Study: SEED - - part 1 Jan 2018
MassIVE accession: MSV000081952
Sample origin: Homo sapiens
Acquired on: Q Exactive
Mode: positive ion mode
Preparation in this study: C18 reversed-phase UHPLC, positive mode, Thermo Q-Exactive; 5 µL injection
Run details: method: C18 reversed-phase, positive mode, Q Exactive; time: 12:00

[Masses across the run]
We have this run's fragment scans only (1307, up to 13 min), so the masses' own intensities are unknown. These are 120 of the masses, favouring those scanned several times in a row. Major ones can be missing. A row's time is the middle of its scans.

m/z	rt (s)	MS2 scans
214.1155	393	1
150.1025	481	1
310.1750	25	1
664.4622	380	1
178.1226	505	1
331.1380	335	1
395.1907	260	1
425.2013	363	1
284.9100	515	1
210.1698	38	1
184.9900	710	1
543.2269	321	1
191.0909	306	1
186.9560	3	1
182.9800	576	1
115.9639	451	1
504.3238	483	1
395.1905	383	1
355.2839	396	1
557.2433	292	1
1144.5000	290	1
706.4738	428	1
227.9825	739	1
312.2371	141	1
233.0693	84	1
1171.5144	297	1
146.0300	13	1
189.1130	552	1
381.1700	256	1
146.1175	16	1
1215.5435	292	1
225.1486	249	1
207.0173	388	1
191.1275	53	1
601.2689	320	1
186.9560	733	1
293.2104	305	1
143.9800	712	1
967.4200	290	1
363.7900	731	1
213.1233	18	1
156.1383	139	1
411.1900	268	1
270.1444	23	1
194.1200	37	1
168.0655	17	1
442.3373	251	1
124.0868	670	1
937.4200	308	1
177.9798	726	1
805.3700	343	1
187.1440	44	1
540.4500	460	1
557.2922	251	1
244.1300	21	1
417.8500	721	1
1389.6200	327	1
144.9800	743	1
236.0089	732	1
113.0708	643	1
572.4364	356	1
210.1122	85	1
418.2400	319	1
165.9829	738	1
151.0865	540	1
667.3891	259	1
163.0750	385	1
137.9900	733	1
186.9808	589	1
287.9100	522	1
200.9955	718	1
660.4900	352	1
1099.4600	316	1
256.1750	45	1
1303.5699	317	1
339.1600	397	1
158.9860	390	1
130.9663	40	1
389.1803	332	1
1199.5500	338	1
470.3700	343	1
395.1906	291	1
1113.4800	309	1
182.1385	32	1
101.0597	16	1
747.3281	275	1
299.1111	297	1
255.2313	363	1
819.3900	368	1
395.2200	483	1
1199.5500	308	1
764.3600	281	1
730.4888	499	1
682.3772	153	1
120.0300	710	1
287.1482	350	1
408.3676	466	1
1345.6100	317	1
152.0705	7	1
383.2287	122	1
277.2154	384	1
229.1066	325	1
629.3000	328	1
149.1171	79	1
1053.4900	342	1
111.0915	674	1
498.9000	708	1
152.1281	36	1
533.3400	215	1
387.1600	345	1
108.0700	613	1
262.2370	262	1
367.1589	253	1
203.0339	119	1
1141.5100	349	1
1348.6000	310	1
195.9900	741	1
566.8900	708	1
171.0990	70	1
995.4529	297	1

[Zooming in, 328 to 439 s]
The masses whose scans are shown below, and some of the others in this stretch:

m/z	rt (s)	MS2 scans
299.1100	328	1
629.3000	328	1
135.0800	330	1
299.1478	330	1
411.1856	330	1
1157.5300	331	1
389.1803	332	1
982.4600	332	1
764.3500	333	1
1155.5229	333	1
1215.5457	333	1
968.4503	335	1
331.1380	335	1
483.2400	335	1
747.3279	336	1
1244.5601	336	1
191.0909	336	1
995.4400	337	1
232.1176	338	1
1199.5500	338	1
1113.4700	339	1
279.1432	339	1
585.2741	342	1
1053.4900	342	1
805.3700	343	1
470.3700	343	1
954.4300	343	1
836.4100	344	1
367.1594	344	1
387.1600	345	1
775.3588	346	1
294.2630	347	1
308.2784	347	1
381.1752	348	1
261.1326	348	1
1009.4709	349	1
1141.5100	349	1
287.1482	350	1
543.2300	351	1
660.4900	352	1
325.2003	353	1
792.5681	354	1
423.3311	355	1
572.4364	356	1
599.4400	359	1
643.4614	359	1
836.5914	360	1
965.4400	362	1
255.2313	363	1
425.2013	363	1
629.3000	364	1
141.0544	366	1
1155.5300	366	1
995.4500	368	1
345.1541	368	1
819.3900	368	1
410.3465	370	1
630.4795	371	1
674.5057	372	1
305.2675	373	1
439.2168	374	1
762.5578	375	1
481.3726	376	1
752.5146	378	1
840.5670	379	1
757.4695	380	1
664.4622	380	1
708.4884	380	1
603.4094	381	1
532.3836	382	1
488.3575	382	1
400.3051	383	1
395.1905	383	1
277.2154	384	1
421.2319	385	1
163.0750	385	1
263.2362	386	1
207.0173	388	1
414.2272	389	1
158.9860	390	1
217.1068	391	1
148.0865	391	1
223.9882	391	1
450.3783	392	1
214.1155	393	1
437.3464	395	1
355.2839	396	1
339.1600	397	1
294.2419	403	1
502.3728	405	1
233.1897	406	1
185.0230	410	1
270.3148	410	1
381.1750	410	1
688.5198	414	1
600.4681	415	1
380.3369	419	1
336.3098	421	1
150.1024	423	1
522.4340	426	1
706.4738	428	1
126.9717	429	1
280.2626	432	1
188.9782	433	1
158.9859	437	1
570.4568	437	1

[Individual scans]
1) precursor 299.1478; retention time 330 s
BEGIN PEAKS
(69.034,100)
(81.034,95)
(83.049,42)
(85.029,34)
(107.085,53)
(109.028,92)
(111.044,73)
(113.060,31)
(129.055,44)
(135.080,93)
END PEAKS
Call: Ion formula probably C15H23O6+.
Annotated peaks:
- 69.034 C4H5O+
- 81.034 C5H5O+
- 83.049 C5H7O+
- 85.029 C4H5O2+
- 107.085 C8H11+
- 109.028 C6H5O2+
- 111.044 C6H7O2+
- 113.060 C6H9O2+
- 129.055 C6H9O3+
- 135.080 C9H11O+

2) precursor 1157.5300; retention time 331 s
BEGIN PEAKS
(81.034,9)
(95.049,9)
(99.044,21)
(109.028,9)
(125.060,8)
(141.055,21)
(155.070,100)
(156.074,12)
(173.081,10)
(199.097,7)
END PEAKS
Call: Low-mass fragments fit 155.070 C8H11O3+, 141.055 C7H9O3+, 109.028 C6H5O2+, 95.049 C6H7O+, 81.034 C5H5O+.

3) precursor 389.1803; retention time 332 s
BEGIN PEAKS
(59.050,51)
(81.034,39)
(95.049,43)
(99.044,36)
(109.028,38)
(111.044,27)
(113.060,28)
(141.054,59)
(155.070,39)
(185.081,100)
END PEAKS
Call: Ion formula probably C18H29O9+. This spectrum alone may not be enough to confirm it.
Annotated peaks:
- 59.050 C3H7O+
- 81.034 C5H5O+
- 95.049 C6H7O+
- 99.044 C5H7O2+
- 109.028 C6H5O2+
- 111.044 C6H7O2+
- 113.060 C6H9O2+
- 141.054 C7H9O3+
- 155.070 C8H11O3+
- 185.081 C9H13O4+
Possible structures for C18H28O9 [M+H]+ (probability):
- 1,4,7,14,17-pentaoxacyclotricosane-8,13,18,23-tetrone, O=C1CCCCC(=O)OCCOC(=O)CCCCC(=O)OCCOCCO1: 12%
- none of these: 88%

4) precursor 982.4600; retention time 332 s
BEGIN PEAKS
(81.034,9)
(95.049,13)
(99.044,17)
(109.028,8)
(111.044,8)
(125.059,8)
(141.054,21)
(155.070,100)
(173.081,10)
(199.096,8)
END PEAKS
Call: Low-mass fragments fit 109.028 C6H5O2+, 99.044 C5H7O2+, 95.049 C6H7O+, 81.034 C5H5O+.

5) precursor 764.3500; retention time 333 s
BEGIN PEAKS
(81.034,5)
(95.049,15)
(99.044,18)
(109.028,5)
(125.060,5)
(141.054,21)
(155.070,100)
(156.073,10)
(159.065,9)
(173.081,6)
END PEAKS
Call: Likely formula C31H54O20 ([M+NH4]+, ion C31H58NO20+).
Annotated peaks:
- 81.034 C5H5O+
- 95.049 C6H7O+
- 99.044 C5H7O2+
- 109.028 C6H5O2+
- 125.060 C7H9O2+
- 141.054 C7H9O3+
- 155.070 C8H11O3+
- 159.065 C7H11O4+
- 173.081 C8H13O4+

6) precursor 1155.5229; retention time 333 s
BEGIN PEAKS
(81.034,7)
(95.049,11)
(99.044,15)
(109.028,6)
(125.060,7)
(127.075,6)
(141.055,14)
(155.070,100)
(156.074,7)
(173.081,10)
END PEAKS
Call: Low-mass fragments fit 155.070 C8H11O3+, 141.055 C7H9O3+, 125.060 C7H9O2+, 81.034 C5H5O+.

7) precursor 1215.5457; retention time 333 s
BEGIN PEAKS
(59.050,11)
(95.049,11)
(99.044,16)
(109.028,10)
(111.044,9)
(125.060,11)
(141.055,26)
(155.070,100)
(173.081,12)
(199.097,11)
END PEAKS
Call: Low-mass fragments fit 155.070 C8H11O3+, 95.049 C6H7O+, 59.050 C3H7O+.

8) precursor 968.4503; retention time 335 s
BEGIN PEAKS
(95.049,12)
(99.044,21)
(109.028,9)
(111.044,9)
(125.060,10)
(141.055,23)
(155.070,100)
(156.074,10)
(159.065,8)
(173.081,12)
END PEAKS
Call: Low-mass fragments fit 155.070 C8H11O3+, 141.055 C7H9O3+, 109.028 C6H5O2+, 99.044 C5H7O2+.

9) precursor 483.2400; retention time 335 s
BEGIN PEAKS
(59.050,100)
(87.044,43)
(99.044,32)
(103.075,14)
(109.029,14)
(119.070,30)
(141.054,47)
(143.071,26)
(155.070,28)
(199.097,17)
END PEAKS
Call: Formula candidates: C25H39O7S+, score 0.55. If right, neutral C25H38O7S, [M+H]+. Under C25H39O7S+: assigned ions: 199.097 C10H15O4+, 155.070 C8H11O3+, 143.071 C7H11O3+, 141.054 C7H9O3+, 119.070 C5H11O3+, 109.029 C6H5O2+, 103.075 C5H11O2+, 99.044 C5H7O2+, 87.044 C4H7O2+, 59.050 C3H7O+.

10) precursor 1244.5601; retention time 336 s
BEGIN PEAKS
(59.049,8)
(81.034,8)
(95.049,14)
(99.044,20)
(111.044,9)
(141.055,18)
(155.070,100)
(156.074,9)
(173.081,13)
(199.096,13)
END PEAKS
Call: Low-mass fragments fit 155.070 C8H11O3+, 111.044 C6H7O2+, 95.049 C6H7O+, 81.034 C5H5O+, 59.049 C3H7O+.

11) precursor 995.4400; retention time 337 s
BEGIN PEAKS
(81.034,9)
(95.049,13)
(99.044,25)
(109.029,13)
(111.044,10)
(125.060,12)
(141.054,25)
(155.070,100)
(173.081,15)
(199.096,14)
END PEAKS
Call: Low-mass fragments fit 155.070 C8H11O3+, 125.060 C7H9O2+, 109.029 C6H5O2+, 95.049 C6H7O+, 81.034 C5H5O+.

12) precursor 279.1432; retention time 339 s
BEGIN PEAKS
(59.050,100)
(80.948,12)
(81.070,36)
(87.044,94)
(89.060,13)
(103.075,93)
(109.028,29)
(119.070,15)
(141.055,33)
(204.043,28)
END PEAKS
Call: Ion formula probably C12H23O7+. Another ion of the same compound would help confirm this.
Annotated peaks:
- 59.050 C3H7O+
- 81.070 C6H9+
- 87.044 C4H7O2+
- 89.060 C4H9O2+
- 103.075 C5H11O2+
- 109.028 C6H5O2+
- 119.070 C5H11O3+
- 141.055 C7H9O3+

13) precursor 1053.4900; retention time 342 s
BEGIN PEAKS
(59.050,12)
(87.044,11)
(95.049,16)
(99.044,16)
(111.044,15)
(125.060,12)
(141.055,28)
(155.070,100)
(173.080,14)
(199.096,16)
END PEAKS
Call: Ion formula probably C52H77O22+.
Annotated peaks:
- 59.050 C3H7O+
- 87.044 C4H7O2+
- 95.049 C6H7O+
- 99.044 C5H7O2+
- 111.044 C6H7O2+
- 125.060 C7H9O2+
- 141.055 C7H9O3+
- 155.070 C8H11O3+
- 173.080 C8H13O4+
- 199.096 C10H15O4+

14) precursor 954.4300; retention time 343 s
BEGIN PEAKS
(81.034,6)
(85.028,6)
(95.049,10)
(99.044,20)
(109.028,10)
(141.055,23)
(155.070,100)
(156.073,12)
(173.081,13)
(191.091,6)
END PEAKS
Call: Low-mass fragments fit 155.070 C8H11O3+, 141.055 C7H9O3+, 109.028 C6H5O2+, 99.044 C5H7O2+, 95.049 C6H7O+, 85.028 C4H5O2+, 81.034 C5H5O+.

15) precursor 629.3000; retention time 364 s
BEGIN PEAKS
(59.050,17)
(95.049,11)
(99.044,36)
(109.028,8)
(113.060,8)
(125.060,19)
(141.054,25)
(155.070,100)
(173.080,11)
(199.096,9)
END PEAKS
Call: Formula candidates: C27H49O16+, score 0.75. If right, neutral C27H48O16, [M+H]+. Under C27H49O16+: assigned ions: 199.096 C10H15O4+, 173.080 C8H13O4+, 155.070 C8H11O3+, 141.054 C7H9O3+, 125.060 C7H9O2+, 113.060 C6H9O2+, 109.028 C6H5O2+, 99.044 C5H7O2+, 95.049 C6H7O+, 59.050 C3H7O+.

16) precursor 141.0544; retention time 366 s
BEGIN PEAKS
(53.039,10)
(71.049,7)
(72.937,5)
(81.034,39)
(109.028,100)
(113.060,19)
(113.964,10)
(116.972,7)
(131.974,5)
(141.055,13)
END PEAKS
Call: Likely formula C7H8O3 ([M+H]+, ion C7H9O3+).
Annotated peaks:
- 53.039 C4H5+ loss of C3H4O3
- 71.049 C4H7O+ loss of C3H2O2
- 81.034 C5H5O+ loss of C2H4O2
- 109.028 C6H5O2+ loss of CH4O
- 113.060 C6H9O2+ loss of CO
- 141.055 C7H9O3+ precursor

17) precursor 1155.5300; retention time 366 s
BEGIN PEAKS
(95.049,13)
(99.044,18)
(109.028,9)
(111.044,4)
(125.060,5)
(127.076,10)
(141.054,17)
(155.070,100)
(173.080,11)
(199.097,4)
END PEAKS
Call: Low-mass fragments fit 127.076 C7H11O2+, 125.060 C7H9O2+, 109.028 C6H5O2+.

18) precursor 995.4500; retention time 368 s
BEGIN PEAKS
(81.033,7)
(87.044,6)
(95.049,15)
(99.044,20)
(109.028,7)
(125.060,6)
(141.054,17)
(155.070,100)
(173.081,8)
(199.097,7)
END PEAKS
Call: Low-mass fragments fit 125.060 C7H9O2+, 99.044 C5H7O2+, 95.049 C6H7O+, 87.044 C4H7O2+.

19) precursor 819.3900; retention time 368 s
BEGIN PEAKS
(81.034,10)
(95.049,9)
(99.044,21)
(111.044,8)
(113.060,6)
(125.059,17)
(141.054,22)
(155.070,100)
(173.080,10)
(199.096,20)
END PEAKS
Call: Low-mass fragments fit 155.070 C8H11O3+, 95.049 C6H7O+, 81.034 C5H5O+.

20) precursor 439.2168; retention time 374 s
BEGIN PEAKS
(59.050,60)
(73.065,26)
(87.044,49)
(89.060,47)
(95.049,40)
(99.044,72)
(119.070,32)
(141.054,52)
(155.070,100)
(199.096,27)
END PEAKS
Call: Ion formula probably C19H35O11+.
Annotated peaks:
- 59.050 C3H7O+
- 73.065 C4H9O+
- 87.044 C4H7O2+
- 89.060 C4H9O2+
- 95.049 C6H7O+
- 99.044 C5H7O2+
- 119.070 C5H11O3+
- 141.054 C7H9O3+
- 155.070 C8H11O3+
- 199.096 C10H15O4+

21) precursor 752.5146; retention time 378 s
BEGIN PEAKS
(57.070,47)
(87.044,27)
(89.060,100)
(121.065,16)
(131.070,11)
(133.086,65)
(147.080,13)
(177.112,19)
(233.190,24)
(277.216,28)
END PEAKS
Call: [M+NH4]+ of C38H70O13, probably CC(C)(C)CC(C)(C)c1ccc(OCCOCCOCCOCCOCCOCCOCCOCCOCCOCCOCCOCCO)cc1.
Annotated peaks:
- 57.070 C4H9+ (piece *C(C)(C)C)
- 87.044 C4H7O2+
- 89.060 C4H9O2+ (piece *CCOCCO)
- 121.065 C8H9O+
- 131.070 C6H11O3+
- 133.086 C6H13O3+ (piece *CCOCCOCCO)
- 147.080 C10H11O+
- 177.112 C8H17O4+ (piece *CCOCCOCCOCCO)
- 233.190 C16H25O+ (piece *CCOc1ccc(C(C)(C)CC(C)(C)C)cc1)
- 277.216 C18H29O2+ (piece *CCOCCOc1ccc(C(C)(C)CC(C)(C)C)cc1)
Possible structures for C38H70O13 [M+NH4]+ (probability):
- CC(C)(C)CC(C)(C)c1ccc(OCCOCCOCCOCCOCCOCCOCCOCCOCCOCCOCCOCCO)cc1: 75%
- CCCCCCCCc1ccc(OCCOCCOCCOCCOCCOCCOCCOCCOCCOCCOCCOCCO)cc1: 4%
- none of these: 21%

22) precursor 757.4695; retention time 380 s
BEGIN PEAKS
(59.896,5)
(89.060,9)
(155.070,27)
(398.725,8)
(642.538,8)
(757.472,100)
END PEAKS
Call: Comes out with scan 21, and the two masses fit one molecule, C38H70O13, as [M+NH4]+ there and [M+Na]+ here. [M+Na]+ of C38H70O13, probably CC(C)(C)CC(C)(C)c1ccc(OCCOCCOCCOCCOCCOCCOCCOCCOCCOCCOCCOCCO)cc1. Class: Benzene and substituted derivatives. Another ion of the same compound would help confirm this.
Annotated peaks:
- 89.060 C4H9O2+ (piece *CCOCCO)
- 155.070 C8H11O3+
- 757.472 C38H70NaO13+ precursor

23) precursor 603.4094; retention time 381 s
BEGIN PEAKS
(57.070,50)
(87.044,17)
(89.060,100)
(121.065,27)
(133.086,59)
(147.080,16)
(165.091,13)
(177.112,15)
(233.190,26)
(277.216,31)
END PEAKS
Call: Tentatively Igepal CA, CC(C)(C)CC(C)(C)c1ccc(OCCOCCOCCOCCOCCOCCOCCOCCOCCO)cc1 (C32H58O10, [M+H]+).
Annotated peaks:
- 57.070 C4H9+
- 87.044 C4H7O2+
- 89.060 C4H9O2+
- 121.065 C8H9O+
- 133.086 C6H13O3+
- 147.080 C10H11O+
- 165.091 C10H13O2+
- 177.112 C8H17O4+
- 233.190 C16H25O+
- 277.216 C18H29O2+
Possible structures for C32H58O10 [M+H]+ (probability):
- Igepal CA, CC(C)(C)CC(C)(C)c1ccc(OCCOCCOCCOCCOCCOCCOCCOCCOCCO)cc1: 57%
- none of these: 43%

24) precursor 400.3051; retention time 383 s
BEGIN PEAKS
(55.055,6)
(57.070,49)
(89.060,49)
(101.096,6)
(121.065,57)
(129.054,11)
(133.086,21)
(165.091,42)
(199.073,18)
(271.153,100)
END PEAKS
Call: Likely formula C22H38O5 ([M+NH4]+, ion C22H42NO5+).
Annotated peaks:
- 55.055 C4H7+
- 57.070 C4H9+
- 101.096 C6H13O+
- 121.065 C8H9O+
- 129.054 C6H9O3+
- 165.091 C10H13O2+
- 271.153 C14H23O5+
Possible structures for C22H38O5 [M+NH4]+ (probability):
- Triton X-45(n=4), CC(C)(C)CC(C)(C)c1ccc(OCCOCCOCCOCCO)cc1: 47%
- none of these: 53%

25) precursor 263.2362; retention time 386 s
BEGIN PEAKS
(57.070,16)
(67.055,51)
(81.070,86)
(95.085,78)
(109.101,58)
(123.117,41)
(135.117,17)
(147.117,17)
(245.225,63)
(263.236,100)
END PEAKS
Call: Ion formula C18H31O+; adduct and structure open.
Annotated peaks:
- 57.070 C4H9+
- 67.055 C5H7+
- 81.070 C6H9+
- 95.085 C7H11+
- 109.101 C8H13+
- 123.117 C9H15+
- 135.117 C10H15+
- 147.117 C11H15+
- 263.236 C18H31O+ precursor

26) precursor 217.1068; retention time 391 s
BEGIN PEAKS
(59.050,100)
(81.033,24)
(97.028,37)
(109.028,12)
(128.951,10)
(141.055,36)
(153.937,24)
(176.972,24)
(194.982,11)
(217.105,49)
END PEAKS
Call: Ion formula probably C10H17O5+.
Annotated peaks:
- 59.050 C3H7O+
- 81.033 C5H5O+
- 97.028 C5H5O2+
- 109.028 C6H5O2+
- 141.055 C7H9O3+ loss of C3H8O2
- 217.105 C10H17O5+ precursor
Possible structures for C10H16O5 [M+H]+ (probability):
- COC1OC2(CC2O)C2OC(C)(C)OC12: 18%
- COC=CC1OC2OC(C)(C)OC2C1O: 5%
- COC1C(C2CO2)OC2OC(C)(C)OC21: 3%
- none of these: 74%

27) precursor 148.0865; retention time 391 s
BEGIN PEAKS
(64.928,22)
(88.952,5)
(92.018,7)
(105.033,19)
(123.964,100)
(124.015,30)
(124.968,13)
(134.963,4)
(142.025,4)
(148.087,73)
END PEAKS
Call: Ion formula probably C8H10N3+. This spectrum alone may not be enough to confirm it. Much of the strong signal is not assigned to this ion.

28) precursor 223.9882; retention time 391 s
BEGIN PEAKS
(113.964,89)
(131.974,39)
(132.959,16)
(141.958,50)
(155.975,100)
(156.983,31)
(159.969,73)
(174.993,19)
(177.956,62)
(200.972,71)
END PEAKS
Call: Reads as inorganic or metal-containing ion.

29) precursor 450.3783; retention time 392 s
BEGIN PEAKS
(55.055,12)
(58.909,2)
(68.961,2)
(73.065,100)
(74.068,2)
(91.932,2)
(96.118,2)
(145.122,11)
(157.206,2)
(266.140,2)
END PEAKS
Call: Likely formula C24H48O6 ([M+NH4]+, ion C24H52NO6+).
Annotated peaks:
- 55.055 C4H7+
- 73.065 C4H9O+
- 145.122 C8H17O2+
Possible structures for C24H48O6 [M+NH4]+ (probability):
- 1,6,11,16,21,26-hexaoxacyclotriacontane, C1CCOCCCCOCCCCOCCCCOCCCCOCCCCOC1: 48%
- none of these: 52%

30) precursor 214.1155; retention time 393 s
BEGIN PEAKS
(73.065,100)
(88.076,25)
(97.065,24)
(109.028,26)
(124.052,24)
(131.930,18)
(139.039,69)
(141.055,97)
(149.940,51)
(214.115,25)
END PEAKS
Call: Likely formula C11H16O4 ([M+H]+, ion C11H17O4+). The selected precursor is its M+1 isotope peak.

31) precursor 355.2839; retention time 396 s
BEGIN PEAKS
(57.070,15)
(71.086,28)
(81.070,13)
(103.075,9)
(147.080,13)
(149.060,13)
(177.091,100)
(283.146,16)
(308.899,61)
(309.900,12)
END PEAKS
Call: Ion formula probably C21H39O4+.
Annotated peaks:
- 57.070 C4H9+
- 71.086 C5H11+
- 81.070 C6H9+
- 103.075 C5H11O2+
- 147.080 C10H11O+
- 149.060 C9H9O2+
- 177.091 C11H13O2+

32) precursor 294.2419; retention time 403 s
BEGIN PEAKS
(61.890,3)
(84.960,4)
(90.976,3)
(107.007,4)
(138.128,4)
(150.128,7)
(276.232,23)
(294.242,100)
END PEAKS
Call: Likely formula C18H31NO2 ([M+H]+, ion C18H32NO2+).
Annotated peaks:
- 138.128 C9H16N+
- 150.128 C10H16N+
- 276.232 C18H30NO+ loss of H2O
- 294.242 C18H32NO2+ precursor
Possible structures for C18H31NO2 [M+H]+ (probability):
- CC(=CCC(C)C=C1CN2CCCC2C(C)(O)C1)C(C)O: 21%
- 17-cyanoheptadec-9-enoic acid, N#CCCCCCCCC=CCCCCCCCC(=O)O: 3%
- none of these: 76%

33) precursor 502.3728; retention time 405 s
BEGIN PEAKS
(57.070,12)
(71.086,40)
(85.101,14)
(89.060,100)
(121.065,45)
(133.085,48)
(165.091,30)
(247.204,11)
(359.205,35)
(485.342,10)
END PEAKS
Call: [M+NH4]+ of C27H48O7; a weak lead is CCCCCCCCCc1ccc(OCCOCCOCCOCCOCCOCCO)cc1 or something close to it. Class: Phenol ethers.
Annotated peaks:
- 57.070 C4H9+
- 71.086 C5H11+
- 85.101 C6H13+
- 121.065 C8H9O+
- 165.091 C10H13O2+
- 247.204 C17H27O+
- 359.205 C18H31O7+
Possible structures for C27H48O7 [M+NH4]+ (probability):
- CCCCCCCCCc1ccc(OCCOCCOCCOCCOCCOCCO)cc1: 41%
- CCCCCCC(C)(C)c1ccc(OCCOCCOCCOCCOCCOCCO)cc1: 15%
- CCCCCCCCCc1ccccc1OCCOCCOCCOCCOCCOCCO: 5%
- none of these: 39%

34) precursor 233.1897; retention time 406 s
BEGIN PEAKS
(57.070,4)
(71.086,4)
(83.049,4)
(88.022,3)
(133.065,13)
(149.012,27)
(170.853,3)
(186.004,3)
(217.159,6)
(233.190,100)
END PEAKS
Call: Ion formula probably C16H25O+.

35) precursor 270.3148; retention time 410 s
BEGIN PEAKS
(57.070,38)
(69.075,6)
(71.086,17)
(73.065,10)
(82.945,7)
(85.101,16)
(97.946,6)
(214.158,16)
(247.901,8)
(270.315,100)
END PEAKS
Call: Ion formula C18H40N+; adduct and structure open. Class: Organonitrogen compounds. A better scan would help confirm this.
Annotated peaks:
- 57.070 C4H9+
- 71.086 C5H11+
- 85.101 C6H13+
- 270.315 C18H40N+ precursor

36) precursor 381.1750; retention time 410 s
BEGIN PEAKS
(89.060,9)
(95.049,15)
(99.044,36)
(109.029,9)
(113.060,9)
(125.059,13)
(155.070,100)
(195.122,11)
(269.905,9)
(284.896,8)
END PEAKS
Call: Likely formula C16H28O10 ([M+H]+, ion C16H29O10+).
Annotated peaks:
- 89.060 C4H9O2+
- 95.049 C6H7O+
- 99.044 C5H7O2+
- 109.029 C6H5O2+
- 113.060 C6H9O2+
- 125.059 C7H9O2+
- 155.070 C8H11O3+
- 195.122 C8H19O5+

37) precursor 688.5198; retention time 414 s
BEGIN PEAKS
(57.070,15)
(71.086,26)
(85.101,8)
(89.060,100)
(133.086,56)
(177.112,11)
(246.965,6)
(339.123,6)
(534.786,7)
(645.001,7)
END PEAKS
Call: [M+NH4]+ of C34H70O12; a weak lead is CCCCCCCCCCCCOCCOCCOCCOCCOCCOCCOCCOCCOCCOCCOCCO or something close to it.
Annotated peaks:
- 57.070 C4H9+
- 71.086 C5H11+
- 85.101 C6H13+
- 89.060 C4H9O2+
- 133.086 C6H13O3+
- 177.112 C8H17O4+

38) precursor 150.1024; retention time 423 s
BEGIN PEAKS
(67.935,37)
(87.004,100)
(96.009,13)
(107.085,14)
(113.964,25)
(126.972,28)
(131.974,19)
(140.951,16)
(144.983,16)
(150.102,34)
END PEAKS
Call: Ion formula probably C8H12N3+. This spectrum alone may not be enough to confirm it. Much of the strong signal is not assigned to this ion.

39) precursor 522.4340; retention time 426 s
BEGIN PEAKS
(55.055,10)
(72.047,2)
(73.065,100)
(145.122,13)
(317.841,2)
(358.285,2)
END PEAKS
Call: Formula candidates: C32H60NO2S+, score 0.56; C28H60NO7+, score 0.44. Under C32H60NO2S+: assigned ions: 145.122 C8H17O2+, 73.065 C4H9O+, 55.055 C4H7+.

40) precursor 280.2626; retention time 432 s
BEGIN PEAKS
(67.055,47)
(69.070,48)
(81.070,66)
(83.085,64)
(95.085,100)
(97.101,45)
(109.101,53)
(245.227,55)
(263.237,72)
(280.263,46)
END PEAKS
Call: A weak lead: FA 18:2 amide, C18H33NO, [M+H]+.
Annotated peaks:
- 67.055 C5H7+
- 69.070 C5H9+
- 81.070 C6H9+
- 83.085 C6H11+
- 95.085 C7H11+
- 97.101 C7H13+
- 109.101 C8H13+
- 245.227 C18H29+ loss of H2O + NH3
- 263.237 C18H31O+ loss of NH3
- 280.263 C18H34NO+ precursor

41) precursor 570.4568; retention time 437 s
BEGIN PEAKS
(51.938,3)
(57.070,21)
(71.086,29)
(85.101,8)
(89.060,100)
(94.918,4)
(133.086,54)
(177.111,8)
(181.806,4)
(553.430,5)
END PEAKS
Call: [M+NH4]+ of C29H60O9; a weak lead is CCCCCCCCCCCCCOCCOCCOCCOCCOCCOCCOCCOCCO or something close to it.
Annotated peaks:
- 57.070 C4H9+
- 71.086 C5H11+
- 85.101 C6H13+
- 89.060 C4H9O2+
- 133.086 C6H13O3+
- 177.111 C8H17O4+
- 553.430 C29H61O9+ loss of NH3
Possible structures for C29H60O9 [M+NH4]+ (probability):
- CCCCCCCCCCCCCOCCOCCOCCOCCOCCOCCOCCOCCO: 33%
- CC(C)CCCCCCCCCCOCCOCCOCCOCCOCCOCCOCCOCCO: 5%
- CCCCCCCCCCCC(C)OCCOCCOCCOCCOCCOCCOCCOCCO: 4%
- none of these: 58%

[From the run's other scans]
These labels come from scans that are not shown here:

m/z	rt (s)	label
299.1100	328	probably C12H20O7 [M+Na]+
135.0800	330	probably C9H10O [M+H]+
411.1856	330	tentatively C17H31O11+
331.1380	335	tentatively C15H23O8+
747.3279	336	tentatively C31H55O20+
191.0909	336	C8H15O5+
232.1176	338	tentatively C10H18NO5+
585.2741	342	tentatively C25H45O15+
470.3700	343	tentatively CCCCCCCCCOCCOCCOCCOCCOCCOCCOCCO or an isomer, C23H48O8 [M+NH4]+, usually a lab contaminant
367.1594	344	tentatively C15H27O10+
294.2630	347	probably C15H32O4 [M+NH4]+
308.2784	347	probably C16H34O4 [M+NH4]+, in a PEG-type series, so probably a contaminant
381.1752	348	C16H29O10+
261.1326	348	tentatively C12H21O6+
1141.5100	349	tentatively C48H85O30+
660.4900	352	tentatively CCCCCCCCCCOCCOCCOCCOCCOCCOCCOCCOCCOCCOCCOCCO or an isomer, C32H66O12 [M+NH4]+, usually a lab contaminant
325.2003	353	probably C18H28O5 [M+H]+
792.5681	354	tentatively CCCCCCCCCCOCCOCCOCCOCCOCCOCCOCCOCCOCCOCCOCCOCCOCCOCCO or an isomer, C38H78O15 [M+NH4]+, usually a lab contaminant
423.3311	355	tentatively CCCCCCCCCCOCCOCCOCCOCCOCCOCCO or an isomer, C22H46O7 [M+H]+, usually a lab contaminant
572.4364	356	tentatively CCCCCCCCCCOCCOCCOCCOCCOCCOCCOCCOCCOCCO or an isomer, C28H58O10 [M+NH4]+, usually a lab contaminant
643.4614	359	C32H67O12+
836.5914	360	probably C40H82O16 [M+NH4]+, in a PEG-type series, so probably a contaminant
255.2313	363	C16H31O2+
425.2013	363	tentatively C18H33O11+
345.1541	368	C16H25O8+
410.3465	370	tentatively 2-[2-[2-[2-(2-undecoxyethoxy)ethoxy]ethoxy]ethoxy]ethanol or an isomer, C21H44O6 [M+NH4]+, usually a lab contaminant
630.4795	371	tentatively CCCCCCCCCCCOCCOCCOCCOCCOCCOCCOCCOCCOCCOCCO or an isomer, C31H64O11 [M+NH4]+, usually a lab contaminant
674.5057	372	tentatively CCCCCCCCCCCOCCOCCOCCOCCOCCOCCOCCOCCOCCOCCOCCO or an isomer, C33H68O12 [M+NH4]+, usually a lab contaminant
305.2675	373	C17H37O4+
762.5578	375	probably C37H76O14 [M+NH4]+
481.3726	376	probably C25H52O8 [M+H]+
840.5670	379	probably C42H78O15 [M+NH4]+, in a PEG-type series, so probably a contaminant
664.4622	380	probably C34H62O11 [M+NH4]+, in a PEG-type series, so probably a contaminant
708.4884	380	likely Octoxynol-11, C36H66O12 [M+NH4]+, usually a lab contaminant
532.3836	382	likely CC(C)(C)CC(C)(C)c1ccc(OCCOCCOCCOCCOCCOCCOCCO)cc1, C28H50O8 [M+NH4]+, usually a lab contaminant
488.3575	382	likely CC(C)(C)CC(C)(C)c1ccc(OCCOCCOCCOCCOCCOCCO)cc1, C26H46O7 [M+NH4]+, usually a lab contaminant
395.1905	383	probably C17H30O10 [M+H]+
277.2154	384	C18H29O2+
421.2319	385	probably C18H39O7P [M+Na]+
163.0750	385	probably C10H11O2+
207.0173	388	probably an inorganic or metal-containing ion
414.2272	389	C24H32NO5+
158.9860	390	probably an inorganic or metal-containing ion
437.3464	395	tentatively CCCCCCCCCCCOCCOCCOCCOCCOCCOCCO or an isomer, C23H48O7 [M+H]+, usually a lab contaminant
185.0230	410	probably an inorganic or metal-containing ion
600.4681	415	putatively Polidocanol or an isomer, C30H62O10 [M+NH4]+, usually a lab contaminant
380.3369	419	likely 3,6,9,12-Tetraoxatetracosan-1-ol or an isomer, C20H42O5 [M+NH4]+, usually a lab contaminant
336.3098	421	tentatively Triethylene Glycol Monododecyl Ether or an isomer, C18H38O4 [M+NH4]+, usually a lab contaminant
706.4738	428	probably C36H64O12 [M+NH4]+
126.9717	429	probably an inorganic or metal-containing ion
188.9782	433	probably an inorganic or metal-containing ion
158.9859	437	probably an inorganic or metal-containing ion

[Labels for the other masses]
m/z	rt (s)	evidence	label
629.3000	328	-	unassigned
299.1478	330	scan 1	tentatively C15H23O6+
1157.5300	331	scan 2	unassigned
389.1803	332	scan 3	tentatively C18H29O9+
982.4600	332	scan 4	unassigned
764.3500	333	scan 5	probably C31H54O20 [M+NH4]+
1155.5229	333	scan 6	unassigned
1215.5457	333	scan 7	unassigned
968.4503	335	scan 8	unassigned
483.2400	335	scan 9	unassigned
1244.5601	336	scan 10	unassigned
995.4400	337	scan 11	unassigned
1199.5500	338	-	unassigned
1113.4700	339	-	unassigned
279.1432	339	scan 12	tentatively C12H23O7+
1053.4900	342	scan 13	tentatively C52H77O22+
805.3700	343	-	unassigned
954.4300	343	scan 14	unassigned
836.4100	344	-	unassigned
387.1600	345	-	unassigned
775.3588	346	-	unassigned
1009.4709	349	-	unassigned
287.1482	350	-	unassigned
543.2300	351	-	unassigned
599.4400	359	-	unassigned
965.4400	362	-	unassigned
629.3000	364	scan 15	unassigned
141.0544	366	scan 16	probably C7H8O3 [M+H]+
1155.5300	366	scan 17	unassigned
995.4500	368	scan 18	unassigned
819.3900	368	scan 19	unassigned
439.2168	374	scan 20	tentatively C19H35O11+
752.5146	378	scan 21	likely CC(C)(C)CC(C)(C)c1ccc(OCCOCCOCCOCCOCCOCCOCCOCCOCCOCCOCCOCCO)cc1, C38H70O13 [M+NH4]+, usually a lab contaminant
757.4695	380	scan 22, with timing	probably [M+Na]+ of the molecule that gives 752.5146 (C38H70O13), usually a lab contaminant
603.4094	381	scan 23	tentatively Igepal CA, C32H58O10 [M+H]+, usually a lab contaminant
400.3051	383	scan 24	probably C22H38O5 [M+NH4]+, in a PEG-type series, so probably a contaminant
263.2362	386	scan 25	C18H31O+
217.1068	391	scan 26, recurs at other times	tentatively C10H17O5+ (perhaps background, or a peak's tail)
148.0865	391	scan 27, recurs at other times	tentatively C8H10N3+ (the spectrum may be mixed) (perhaps background, or a peak's tail)
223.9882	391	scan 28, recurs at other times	probably an inorganic or metal-containing ion (perhaps background, or a peak's tail)
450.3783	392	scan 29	probably C24H48O6 [M+NH4]+
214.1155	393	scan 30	perhaps an isotope peak of C11H17O4+
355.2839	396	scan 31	tentatively C21H39O4+
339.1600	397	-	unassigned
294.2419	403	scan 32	probably C18H31NO2 [M+H]+
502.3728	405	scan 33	tentatively CCCCCCCCCc1ccc(OCCOCCOCCOCCOCCOCCO)cc1 or an isomer, C27H48O7 [M+NH4]+, usually a lab contaminant
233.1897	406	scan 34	tentatively C16H25O+
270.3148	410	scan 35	probably C18H40N+
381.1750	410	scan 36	probably C16H28O10 [M+H]+
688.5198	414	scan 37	tentatively CCCCCCCCCCCCOCCOCCOCCOCCOCCOCCOCCOCCOCCOCCOCCO or an isomer, C34H70O12 [M+NH4]+, usually a lab contaminant
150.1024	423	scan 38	tentatively C8H12N3+ (the spectrum may be mixed)
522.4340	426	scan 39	unassigned
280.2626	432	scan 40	tentatively FA 18:2 amide, C18H33NO [M+H]+
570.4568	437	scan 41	tentatively CCCCCCCCCCCCCOCCOCCOCCOCCOCCOCCOCCOCCO or an isomer, C29H60O9 [M+NH4]+, usually a lab contaminant

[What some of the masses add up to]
- At 378 s, 2 masses probably come from one molecule, likely CC(C)(C)CC(C)(C)c1ccc(OCCOCCOCCOCCOCCOCCOCCOCCOCCOCCOCCOCCO)cc1 (C38H70O13), usually a lab contaminant: 752.5146 [M+NH4]+ and 757.4695 [M+Na]+.